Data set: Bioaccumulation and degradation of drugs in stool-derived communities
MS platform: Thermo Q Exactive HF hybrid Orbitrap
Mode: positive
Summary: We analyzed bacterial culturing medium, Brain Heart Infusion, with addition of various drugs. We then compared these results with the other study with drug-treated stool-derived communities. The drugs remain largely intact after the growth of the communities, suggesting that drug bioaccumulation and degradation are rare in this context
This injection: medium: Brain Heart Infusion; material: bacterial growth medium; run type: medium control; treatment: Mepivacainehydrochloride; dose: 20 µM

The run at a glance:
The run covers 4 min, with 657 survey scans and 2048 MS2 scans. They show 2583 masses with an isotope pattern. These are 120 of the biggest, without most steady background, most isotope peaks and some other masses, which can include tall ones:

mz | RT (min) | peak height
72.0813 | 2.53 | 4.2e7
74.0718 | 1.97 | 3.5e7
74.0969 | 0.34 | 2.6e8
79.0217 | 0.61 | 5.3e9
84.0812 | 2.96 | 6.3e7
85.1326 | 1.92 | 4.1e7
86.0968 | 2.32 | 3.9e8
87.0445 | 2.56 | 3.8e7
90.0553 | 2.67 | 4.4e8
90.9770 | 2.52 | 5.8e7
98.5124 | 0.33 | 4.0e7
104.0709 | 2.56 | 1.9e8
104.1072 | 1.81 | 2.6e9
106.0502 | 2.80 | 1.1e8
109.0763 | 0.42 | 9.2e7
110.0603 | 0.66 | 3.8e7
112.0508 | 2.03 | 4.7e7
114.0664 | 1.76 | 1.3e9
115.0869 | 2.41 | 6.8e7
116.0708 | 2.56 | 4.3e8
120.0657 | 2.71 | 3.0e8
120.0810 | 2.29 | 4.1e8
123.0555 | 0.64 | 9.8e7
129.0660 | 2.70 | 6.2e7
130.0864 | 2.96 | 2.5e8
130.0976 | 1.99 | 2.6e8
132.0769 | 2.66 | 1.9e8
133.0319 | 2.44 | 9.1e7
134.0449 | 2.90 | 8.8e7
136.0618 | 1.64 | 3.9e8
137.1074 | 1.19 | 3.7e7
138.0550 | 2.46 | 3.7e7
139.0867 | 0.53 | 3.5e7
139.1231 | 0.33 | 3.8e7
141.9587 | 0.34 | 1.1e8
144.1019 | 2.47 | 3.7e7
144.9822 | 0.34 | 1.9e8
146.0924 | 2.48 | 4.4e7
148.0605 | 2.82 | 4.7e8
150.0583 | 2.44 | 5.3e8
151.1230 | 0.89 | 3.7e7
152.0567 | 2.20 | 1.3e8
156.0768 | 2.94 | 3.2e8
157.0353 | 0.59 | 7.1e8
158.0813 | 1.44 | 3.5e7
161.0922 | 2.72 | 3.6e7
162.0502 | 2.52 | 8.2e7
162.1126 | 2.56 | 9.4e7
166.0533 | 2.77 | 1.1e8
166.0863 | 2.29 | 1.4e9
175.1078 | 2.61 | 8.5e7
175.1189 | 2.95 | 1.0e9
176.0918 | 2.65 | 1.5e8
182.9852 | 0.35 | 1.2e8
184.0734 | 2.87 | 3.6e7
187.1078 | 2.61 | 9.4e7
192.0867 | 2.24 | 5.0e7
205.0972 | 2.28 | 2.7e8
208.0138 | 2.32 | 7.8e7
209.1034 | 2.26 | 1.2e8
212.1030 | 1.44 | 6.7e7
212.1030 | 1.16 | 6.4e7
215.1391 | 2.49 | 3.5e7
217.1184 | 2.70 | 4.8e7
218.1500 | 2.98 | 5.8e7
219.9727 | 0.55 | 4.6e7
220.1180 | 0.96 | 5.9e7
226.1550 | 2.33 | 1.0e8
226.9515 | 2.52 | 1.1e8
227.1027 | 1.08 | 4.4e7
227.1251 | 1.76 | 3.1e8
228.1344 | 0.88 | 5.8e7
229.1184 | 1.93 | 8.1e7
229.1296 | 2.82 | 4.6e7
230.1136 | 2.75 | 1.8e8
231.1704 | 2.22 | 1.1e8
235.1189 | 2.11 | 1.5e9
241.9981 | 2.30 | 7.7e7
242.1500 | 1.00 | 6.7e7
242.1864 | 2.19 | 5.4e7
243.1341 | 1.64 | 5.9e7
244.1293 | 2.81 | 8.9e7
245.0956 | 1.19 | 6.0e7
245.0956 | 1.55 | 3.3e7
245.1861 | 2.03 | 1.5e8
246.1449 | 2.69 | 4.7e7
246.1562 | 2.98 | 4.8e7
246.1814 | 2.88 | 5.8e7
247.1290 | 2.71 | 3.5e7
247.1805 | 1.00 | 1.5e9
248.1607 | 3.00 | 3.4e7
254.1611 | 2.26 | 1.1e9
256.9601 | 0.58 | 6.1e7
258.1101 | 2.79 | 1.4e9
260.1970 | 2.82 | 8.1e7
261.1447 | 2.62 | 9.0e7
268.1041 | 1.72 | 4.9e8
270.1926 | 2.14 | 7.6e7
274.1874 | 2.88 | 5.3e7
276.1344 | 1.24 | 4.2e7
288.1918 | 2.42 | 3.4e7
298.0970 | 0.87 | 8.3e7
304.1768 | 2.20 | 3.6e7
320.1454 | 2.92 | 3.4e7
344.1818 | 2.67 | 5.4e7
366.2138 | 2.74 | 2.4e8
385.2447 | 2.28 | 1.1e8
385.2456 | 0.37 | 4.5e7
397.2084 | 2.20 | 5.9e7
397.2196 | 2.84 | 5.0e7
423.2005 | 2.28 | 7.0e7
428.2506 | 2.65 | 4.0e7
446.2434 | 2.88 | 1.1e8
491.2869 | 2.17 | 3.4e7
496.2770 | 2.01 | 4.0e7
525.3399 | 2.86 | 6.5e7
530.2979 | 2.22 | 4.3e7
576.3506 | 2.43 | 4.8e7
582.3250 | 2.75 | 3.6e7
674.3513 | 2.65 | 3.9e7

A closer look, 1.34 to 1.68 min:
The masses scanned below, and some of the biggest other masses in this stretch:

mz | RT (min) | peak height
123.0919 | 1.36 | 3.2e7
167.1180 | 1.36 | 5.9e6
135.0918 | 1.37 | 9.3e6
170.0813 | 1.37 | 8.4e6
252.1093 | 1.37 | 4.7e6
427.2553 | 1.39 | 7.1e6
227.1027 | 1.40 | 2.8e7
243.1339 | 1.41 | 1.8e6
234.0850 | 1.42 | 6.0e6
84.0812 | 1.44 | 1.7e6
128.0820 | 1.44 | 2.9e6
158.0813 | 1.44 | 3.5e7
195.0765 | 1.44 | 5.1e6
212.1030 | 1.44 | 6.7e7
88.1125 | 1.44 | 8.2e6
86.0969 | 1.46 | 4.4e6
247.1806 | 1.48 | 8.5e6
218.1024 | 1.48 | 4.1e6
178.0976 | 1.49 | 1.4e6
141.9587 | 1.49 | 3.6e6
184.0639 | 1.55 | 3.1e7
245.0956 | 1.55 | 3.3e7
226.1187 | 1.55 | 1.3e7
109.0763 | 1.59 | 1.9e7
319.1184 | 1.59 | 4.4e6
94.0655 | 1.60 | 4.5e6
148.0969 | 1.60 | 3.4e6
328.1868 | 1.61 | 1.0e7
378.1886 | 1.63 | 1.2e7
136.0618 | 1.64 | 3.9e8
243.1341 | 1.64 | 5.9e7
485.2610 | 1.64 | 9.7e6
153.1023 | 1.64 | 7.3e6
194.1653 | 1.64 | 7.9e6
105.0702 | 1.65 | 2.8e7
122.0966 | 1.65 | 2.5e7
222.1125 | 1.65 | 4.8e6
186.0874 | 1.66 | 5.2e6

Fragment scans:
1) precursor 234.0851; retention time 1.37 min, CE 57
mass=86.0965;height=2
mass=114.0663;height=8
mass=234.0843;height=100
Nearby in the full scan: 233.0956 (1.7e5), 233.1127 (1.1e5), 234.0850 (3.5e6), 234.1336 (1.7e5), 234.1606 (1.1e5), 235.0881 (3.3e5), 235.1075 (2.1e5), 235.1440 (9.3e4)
Likely formula C9H13N3O3 ([M+Na]+, ion C9H13N3NaO3+). Confidence 0.91. Likely class: Carboxylic acids and derivatives. Another ion of the same compound would help confirm this.
Fragment ions: m/z 86.0965 C5H12N+; m/z 114.0663 C4H8N3O+; m/z 234.0843 C9H13N3NaO3+ (precursor)

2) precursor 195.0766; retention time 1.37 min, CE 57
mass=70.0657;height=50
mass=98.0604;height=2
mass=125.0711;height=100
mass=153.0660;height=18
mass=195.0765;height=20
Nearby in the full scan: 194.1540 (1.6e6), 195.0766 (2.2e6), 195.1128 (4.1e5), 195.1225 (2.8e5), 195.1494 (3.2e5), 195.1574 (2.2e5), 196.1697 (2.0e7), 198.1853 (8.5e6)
Ion formula C9H11N2O3+; adduct and structure open. Confidence 1.00.
Fragment ions: m/z 70.0657 C4H8N+; m/z 125.0711 C6H9N2O+; m/z 153.0660 C7H9N2O2+; m/z 195.0765 C9H11N2O3+ (precursor)

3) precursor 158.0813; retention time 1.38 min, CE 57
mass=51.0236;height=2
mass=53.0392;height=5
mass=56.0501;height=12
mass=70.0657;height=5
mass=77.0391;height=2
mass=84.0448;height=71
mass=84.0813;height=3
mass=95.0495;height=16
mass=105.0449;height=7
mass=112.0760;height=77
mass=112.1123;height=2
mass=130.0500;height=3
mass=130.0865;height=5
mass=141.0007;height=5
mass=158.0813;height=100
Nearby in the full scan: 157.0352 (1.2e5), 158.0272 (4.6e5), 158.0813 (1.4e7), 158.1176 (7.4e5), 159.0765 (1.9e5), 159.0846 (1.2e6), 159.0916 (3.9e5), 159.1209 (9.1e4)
Ion formula C7H12NO3+; adduct and structure open. Confidence 1.00.
Fragment ions: m/z 53.0392 C4H5+; m/z 56.0501 C3H6N+; m/z 70.0657 C4H8N+; m/z 84.0448 C4H6NO+; m/z 95.0495 C6H7O+; m/z 112.0760 C6H10NO+; m/z 130.0865 C6H12NO2+; m/z 158.0813 C7H12NO3+ (precursor)

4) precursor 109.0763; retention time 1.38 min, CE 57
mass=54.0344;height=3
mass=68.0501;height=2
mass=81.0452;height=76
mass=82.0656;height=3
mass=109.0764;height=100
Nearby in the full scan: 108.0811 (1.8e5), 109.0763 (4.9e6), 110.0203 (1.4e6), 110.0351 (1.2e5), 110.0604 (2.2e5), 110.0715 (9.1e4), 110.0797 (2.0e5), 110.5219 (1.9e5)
Ion formula C6H9N2+; adduct and structure open. Confidence 1.00.
Fragment ions: m/z 81.0452 C4H5N2+; m/z 109.0764 C6H9N2+ (precursor)

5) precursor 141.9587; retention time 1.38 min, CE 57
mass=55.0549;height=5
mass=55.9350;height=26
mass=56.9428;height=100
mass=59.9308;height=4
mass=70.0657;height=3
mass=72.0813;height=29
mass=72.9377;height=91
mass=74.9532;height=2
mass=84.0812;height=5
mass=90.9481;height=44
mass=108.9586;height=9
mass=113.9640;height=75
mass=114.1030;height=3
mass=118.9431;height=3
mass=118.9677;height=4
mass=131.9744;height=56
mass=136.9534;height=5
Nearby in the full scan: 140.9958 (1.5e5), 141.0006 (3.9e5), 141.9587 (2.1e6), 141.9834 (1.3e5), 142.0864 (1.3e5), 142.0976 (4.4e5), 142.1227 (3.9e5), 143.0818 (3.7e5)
Reads as inorganic or metal-containing ion. Confidence 0.80.

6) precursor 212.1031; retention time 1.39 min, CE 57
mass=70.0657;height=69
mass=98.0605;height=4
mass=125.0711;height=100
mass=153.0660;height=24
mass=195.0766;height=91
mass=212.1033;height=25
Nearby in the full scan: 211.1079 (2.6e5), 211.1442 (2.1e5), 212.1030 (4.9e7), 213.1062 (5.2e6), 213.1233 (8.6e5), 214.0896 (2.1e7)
Elutes with scan 1, and together they fit one molecule, C9H13N3O3, as [M+Na]+ there and [M+H]+ here. The ion is then C9H14N3O3+.
Fragment ions: m/z 70.0657 C4H8N+; m/z 125.0711 C6H9N2O+; m/z 153.0660 C7H9N2O2+; m/z 195.0766 C9H11N2O3+; m/z 212.1033 C9H14N3O3+ (precursor)

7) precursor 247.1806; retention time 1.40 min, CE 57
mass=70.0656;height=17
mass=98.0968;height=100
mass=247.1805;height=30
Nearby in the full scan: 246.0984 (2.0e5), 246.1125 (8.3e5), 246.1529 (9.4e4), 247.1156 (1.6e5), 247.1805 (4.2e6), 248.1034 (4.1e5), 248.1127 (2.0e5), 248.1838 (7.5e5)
[M+H]+ of C15H22N2O, probably mepivacaine, Cc1cccc(C)c1NC(=O)C1CCCCN1C. Confidence 0.84. Likely class: Piperidines.
Fragment ions: m/z 70.0656 C4H8N+; m/z 98.0968 C6H12N+ (*C1CCCCN1C); m/z 247.1805 C15H23N2O+ (precursor)
Structure candidates for C15H22N2O [M+H]+, most likely first: mepivacaine, Cc1cccc(C)c1NC(=O)C1CCCCN1C 0.84; CCN1CCCC1C(=O)Nc1c(C)cccc1C (in silico) 0.03; other 0.13

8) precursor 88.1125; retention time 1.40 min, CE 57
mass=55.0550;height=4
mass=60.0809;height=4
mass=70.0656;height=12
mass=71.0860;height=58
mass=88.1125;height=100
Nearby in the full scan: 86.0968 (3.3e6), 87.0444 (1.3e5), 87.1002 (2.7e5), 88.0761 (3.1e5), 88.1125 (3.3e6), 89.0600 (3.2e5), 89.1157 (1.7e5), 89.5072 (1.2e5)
Ion formula C5H14N+; adduct and structure open. Confidence 0.93. Likely class: Organonitrogen compounds. May be an in-source fragment.
Fragment ions: m/z 60.0809 C3H10N+; m/z 71.0860 C5H11+; m/z 88.1125 C5H14N+ (precursor)

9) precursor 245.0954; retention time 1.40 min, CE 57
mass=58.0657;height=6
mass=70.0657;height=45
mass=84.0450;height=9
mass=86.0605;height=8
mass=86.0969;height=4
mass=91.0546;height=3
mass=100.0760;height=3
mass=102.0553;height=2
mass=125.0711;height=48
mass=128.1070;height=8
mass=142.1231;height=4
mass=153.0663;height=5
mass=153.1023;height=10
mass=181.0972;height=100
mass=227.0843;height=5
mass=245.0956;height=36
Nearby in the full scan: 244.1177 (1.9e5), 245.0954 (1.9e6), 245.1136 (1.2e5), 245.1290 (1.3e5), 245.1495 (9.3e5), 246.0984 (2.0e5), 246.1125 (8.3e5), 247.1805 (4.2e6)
Likely formula C10H16N2O3S ([M+H]+, ion C10H17N2O3S+). Confidence 0.97.
Fragment ions: m/z 58.0657 C3H8N+; m/z 70.0657 C4H8N+; m/z 84.0450 C4H6NO+; m/z 86.0605 C4H8NO+; m/z 86.0969 C5H12N+; m/z 125.0711 C6H9N2O+; m/z 128.1070 C7H14NO+; m/z 153.0663 C7H9N2O2+; m/z 153.1023 C8H13N2O+; m/z 181.0972 C9H13N2O2+; m/z 245.0956 C10H17N2O3S+ (precursor)
Structure candidates for C10H16N2O3S [M+H]+, most likely first: Cyclo(L-Pro-OMet), C[S+]([O-])CCC1NC(=O)C2CCCN2C1=O 0.49; other 0.51

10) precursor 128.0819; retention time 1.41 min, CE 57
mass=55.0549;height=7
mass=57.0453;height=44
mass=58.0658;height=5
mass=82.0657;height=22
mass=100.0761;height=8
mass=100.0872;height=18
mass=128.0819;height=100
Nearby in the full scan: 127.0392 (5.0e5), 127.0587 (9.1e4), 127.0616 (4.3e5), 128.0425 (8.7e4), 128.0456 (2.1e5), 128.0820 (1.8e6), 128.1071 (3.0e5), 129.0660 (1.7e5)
Ion formula C5H10N3O+; adduct and structure open. Confidence 1.00.
Fragment ions: m/z 55.0549 C4H7+; m/z 57.0453 C2H5N2+; m/z 58.0658 C3H8N+; m/z 100.0872 C4H10N3+; m/z 128.0819 C5H10N3O+ (precursor)
Structure candidates for C5H9N3O [M+H]+, most likely first: 2-imino-1,5-dimethylimidazolidin-4-one, CC1C(=O)NC(=N)N1C 0.08; 2-imino-1,3-dimethylimidazolidin-4-one, CN1CC(=O)N(C)C1=N 0.06; 5-methyl-2-methyliminoimidazolidin-4-one, CN=C1NC(=O)C(C)N1 0.05; other 0.81

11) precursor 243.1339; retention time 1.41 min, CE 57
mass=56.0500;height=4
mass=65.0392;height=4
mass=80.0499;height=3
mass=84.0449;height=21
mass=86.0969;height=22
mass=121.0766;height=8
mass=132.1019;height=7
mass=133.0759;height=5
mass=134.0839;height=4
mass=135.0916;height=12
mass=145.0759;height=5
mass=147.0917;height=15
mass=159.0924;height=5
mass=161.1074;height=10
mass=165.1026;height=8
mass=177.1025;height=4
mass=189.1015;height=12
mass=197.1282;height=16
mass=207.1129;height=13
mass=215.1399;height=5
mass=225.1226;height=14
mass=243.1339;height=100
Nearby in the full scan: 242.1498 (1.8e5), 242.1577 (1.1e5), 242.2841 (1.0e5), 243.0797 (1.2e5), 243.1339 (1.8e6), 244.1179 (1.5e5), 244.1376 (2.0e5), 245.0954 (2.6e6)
Likely formula C11H18N2O4 ([M+H]+, ion C11H19N2O4+). Confidence 0.99. Likely class: Diazines.
Fragment ions: m/z 56.0500 C3H6N+; m/z 65.0392 C5H5+; m/z 80.0499 C5H6N+; m/z 84.0449 C4H6NO+; m/z 86.0969 C5H12N+; m/z 121.0766 C7H9N2+; m/z 132.1019 C6H14NO2+; m/z 133.0759 C8H9N2+; m/z 134.0839 C8H10N2+•; m/z 135.0916 C8H11N2+; m/z 145.0759 C9H9N2+; m/z 147.0917 C9H11N2+; m/z 159.0924 C10H11N2+; m/z 161.1074 C10H13N2+; m/z 165.1026 C9H13N2O+; m/z 177.1025 C10H13N2O+; m/z 197.1282 C10H17N2O2+; m/z 207.1129 C11H15N2O2+; m/z 215.1399 C10H19N2O3+; m/z 243.1339 C11H19N2O4+ (precursor)

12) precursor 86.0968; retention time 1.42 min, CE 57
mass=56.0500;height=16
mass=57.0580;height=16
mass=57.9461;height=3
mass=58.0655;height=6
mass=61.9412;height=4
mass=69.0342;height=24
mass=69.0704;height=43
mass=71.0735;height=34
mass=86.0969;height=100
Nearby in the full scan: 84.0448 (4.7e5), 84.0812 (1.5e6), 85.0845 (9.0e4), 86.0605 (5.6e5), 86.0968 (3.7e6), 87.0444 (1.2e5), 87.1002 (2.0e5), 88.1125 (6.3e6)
Ion formula C5H12N+; adduct and structure open. Confidence 1.00.
Fragment ions: m/z 56.0500 C3H6N+; m/z 58.0655 C3H8N+; m/z 69.0704 C5H9+; m/z 86.0969 C5H12N+ (precursor)

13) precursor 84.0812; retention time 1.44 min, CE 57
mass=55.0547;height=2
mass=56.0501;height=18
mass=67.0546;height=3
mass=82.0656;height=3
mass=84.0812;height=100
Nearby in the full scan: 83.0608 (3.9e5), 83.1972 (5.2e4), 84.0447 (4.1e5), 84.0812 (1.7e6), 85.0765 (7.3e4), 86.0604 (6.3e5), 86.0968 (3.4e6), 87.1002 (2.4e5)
Ion formula C5H10N+; adduct and structure open. Confidence 1.00.
Fragment ions: m/z 55.0547 C4H7+; m/z 56.0501 C3H6N+; m/z 67.0546 C5H7+; m/z 84.0812 C5H10N+ (precursor)
Structure candidates, most likely first: Prolinol, OCC1CCCN1 as [M+H-H2O]+ 0.14; piperidin-3-ol, OC1CCCNC1 as [M+H-H2O]+ 0.10; Tetrahydropyridine, C1=CNCCC1 as [M+H]+ 0.05; other 0.71

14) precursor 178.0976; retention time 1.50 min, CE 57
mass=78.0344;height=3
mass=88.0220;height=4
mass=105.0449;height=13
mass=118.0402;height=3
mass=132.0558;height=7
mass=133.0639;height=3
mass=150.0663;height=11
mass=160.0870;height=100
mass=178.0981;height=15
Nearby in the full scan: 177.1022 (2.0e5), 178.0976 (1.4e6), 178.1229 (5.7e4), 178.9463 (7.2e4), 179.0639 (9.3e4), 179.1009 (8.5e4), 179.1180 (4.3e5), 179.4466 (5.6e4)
Likely formula C9H11N3O ([M+H]+, ion C9H12N3O+). Confidence 0.99.
Fragment ions: m/z 105.0449 C6H5N2+; m/z 132.0558 C7H6N3+; m/z 150.0663 C7H8N3O+; m/z 160.0870 C9H10N3+; m/z 178.0981 C9H12N3O+ (precursor)
Structure candidates for C9H11N3O [M+H]+, most likely first: OCCCc1ncnc2[nH]ccc12 (in silico) 0.16; other 0.84

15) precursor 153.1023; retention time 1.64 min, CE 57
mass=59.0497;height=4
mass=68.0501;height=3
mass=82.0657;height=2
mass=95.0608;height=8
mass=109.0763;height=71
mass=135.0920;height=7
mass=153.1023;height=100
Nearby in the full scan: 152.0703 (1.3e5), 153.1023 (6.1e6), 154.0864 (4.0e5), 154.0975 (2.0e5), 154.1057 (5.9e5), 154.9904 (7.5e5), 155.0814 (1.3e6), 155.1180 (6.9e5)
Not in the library, but it fragments like 3-(1H-imidazol-4-yl)-2-methylpropanoic acid (CC(Cc1cnc[nH]1)C(=O)O) offset by -1.9793 = +CH2 -O. That gives C8H12N2O ([M+H]+). The link is tentative.
Fragment ions: m/z 68.0501 C4H6N+; m/z 82.0657 C5H8N+; m/z 95.0608 C5H7N2+; m/z 109.0763 C6H9N2+; m/z 135.0920 C8H11N2+; m/z 153.1023 C8H13N2O+ (precursor)

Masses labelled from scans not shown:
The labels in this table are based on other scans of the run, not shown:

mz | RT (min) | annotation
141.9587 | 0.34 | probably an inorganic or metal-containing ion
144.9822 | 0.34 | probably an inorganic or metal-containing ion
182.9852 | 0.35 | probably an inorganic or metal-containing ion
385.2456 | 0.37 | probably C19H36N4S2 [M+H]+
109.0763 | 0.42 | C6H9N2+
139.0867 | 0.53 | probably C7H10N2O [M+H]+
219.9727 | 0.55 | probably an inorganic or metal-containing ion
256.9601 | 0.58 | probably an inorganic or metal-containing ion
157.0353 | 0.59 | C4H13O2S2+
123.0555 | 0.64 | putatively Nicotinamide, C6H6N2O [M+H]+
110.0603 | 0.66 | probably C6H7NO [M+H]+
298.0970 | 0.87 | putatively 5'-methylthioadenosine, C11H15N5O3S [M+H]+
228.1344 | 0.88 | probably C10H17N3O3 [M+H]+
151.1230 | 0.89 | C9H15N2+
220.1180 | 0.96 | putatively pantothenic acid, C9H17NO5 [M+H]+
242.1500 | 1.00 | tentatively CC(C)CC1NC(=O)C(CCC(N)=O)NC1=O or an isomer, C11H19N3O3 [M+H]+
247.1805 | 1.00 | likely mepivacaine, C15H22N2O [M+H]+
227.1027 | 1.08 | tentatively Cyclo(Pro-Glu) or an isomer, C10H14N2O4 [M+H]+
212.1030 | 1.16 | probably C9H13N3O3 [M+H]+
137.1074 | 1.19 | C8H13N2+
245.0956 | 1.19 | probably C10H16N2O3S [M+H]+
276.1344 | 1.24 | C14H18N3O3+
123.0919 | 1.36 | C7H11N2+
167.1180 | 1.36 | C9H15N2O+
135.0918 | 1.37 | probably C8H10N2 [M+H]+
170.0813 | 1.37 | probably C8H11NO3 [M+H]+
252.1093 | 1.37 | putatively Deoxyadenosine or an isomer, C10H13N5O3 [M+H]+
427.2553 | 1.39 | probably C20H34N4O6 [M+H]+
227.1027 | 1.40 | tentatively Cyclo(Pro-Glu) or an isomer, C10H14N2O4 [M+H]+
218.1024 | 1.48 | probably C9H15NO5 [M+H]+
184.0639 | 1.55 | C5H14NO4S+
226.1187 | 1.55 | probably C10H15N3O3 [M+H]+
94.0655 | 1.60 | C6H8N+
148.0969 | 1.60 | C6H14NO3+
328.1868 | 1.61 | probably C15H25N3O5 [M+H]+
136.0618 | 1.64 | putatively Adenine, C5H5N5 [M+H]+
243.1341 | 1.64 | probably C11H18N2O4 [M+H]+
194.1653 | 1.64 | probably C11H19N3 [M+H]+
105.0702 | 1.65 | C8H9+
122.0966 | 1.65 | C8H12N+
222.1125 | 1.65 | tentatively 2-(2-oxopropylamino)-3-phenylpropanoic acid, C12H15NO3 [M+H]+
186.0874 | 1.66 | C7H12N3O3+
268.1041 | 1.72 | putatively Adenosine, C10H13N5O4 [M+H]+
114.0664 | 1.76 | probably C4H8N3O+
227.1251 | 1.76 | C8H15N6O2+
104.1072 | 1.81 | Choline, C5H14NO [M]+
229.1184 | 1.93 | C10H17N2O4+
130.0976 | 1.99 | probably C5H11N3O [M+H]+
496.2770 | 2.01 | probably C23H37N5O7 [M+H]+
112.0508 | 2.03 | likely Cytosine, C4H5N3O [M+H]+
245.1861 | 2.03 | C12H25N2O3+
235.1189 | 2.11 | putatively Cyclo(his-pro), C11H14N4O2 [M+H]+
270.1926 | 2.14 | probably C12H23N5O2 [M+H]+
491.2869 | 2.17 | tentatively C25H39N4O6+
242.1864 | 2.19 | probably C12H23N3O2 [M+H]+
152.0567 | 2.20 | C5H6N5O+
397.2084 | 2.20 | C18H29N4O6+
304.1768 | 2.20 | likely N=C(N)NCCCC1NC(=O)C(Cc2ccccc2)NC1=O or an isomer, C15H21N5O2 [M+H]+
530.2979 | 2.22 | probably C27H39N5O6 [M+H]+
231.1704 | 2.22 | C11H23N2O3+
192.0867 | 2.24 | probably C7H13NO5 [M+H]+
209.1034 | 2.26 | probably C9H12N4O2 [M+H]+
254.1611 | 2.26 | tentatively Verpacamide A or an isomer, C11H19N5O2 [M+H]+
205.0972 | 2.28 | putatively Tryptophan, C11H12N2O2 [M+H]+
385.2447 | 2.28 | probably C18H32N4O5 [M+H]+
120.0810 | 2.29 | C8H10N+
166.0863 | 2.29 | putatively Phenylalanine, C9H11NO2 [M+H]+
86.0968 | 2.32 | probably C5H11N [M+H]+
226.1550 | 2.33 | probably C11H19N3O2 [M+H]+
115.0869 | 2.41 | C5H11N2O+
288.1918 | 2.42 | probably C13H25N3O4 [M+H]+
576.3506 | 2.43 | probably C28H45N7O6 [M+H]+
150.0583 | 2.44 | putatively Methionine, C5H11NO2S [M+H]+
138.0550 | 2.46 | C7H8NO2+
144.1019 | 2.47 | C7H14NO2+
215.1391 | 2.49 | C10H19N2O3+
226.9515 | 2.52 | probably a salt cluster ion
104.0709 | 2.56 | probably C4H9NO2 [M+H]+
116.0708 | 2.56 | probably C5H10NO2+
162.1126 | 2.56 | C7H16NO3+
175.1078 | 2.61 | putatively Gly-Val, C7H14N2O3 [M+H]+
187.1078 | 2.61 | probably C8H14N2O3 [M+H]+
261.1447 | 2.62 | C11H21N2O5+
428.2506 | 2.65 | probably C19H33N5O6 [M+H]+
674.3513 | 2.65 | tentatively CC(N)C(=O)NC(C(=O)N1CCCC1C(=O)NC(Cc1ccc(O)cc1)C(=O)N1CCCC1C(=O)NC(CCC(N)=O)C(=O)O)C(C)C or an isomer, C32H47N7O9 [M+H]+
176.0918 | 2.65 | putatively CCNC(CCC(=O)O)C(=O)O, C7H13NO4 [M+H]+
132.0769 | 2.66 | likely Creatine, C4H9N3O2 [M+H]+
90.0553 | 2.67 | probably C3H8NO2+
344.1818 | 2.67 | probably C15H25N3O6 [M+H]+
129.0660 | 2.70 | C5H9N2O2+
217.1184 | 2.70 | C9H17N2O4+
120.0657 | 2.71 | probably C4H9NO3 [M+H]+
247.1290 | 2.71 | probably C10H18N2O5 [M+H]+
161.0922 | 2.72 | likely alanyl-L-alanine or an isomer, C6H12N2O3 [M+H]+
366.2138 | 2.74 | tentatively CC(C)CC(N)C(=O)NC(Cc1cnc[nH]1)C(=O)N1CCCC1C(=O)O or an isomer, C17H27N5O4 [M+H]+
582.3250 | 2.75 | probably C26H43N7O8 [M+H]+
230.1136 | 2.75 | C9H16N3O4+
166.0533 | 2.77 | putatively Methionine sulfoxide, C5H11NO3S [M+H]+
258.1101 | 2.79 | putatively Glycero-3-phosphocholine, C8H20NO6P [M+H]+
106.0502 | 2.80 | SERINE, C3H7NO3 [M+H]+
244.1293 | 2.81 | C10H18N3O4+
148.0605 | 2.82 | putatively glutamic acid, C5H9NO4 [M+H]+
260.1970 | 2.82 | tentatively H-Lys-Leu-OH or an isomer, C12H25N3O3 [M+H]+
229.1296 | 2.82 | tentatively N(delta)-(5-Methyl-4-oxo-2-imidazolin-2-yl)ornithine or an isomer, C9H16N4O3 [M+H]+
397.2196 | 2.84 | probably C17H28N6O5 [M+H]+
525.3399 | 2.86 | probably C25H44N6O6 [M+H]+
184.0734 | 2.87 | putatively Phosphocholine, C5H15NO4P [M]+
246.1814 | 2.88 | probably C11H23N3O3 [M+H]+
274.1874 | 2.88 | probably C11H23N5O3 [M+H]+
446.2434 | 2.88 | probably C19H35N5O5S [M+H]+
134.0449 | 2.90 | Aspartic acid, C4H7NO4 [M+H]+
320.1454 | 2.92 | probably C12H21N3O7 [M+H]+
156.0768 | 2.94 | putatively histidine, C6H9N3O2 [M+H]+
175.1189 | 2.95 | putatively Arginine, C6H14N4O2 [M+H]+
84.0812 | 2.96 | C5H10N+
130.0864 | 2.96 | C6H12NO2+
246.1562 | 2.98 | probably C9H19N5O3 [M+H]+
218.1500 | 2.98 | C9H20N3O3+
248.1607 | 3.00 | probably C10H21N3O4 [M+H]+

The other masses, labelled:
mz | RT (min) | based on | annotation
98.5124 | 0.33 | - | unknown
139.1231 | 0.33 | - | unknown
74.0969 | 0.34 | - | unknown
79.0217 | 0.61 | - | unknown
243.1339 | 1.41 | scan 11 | probably C11H18N2O4 [M+H]+
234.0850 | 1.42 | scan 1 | probably C9H13N3O3 [M+Na]+
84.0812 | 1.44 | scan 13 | C5H10N+
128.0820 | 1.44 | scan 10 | C5H10N3O+
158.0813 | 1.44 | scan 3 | C7H12NO3+
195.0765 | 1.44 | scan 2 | C9H11N2O3+
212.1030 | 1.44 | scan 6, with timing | probably [M+H]+ of the molecule that gives 234.0850 (C9H13N3O3)
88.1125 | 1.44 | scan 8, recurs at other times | C5H14N+ (perhaps background, or a peak's tail)
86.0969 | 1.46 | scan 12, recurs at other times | C5H12N+ (perhaps background, or a peak's tail)
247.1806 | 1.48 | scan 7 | likely mepivacaine, C15H22N2O [M+H]+
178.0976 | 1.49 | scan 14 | probably C9H11N3O [M+H]+
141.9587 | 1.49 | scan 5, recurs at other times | probably an inorganic or metal-containing ion (perhaps background, or a peak's tail)
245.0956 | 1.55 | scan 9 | probably C10H16N2O3S [M+H]+
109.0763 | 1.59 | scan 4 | C6H9N2+
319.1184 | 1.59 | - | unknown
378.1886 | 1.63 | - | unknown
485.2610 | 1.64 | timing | probably [2M+H]+ of the molecule that gives 243.1341 (C11H18N2O4)
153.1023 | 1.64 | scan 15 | probably C8H12N2O [M+H]+
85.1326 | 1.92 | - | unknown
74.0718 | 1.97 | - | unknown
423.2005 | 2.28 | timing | probably [M+K]+ of the molecule that gives 385.2447 (C18H32N4O5)
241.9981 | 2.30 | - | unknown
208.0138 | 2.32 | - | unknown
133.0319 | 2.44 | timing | probably [M+H-NH3]+ of the molecule that gives 150.0583 (putatively Methionine)
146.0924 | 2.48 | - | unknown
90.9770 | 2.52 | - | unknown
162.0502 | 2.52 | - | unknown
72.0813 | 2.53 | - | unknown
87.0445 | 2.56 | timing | probably [M+H-NH3]+ of the molecule that gives 104.0709 (C4H9NO2)
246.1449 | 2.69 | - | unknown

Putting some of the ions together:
- At 1.42 min, 2 masses probably come from one molecule, C9H13N3O3: 234.0850 [M+Na]+ and 212.1030 [M+H]+.
- At 1.64 min, 2 masses probably come from one molecule, C11H18N2O4: 243.1341 [M+H]+ and 485.2610 [2M+H]+.
- At 2.28 min, 2 masses probably come from one molecule, C18H32N4O5: 385.2447 [M+H]+ and 423.2005 [M+K]+.
- At 2.44 min, 2 masses probably come from one molecule, putatively Methionine (C5H11NO2S): 150.0583 [M+H]+ and 133.0319 [M+H-NH3]+.
- At 2.56 min, 2 masses probably come from one molecule, C4H9NO2: 104.0709 [M+H]+ and 87.0445 [M+H-NH3]+.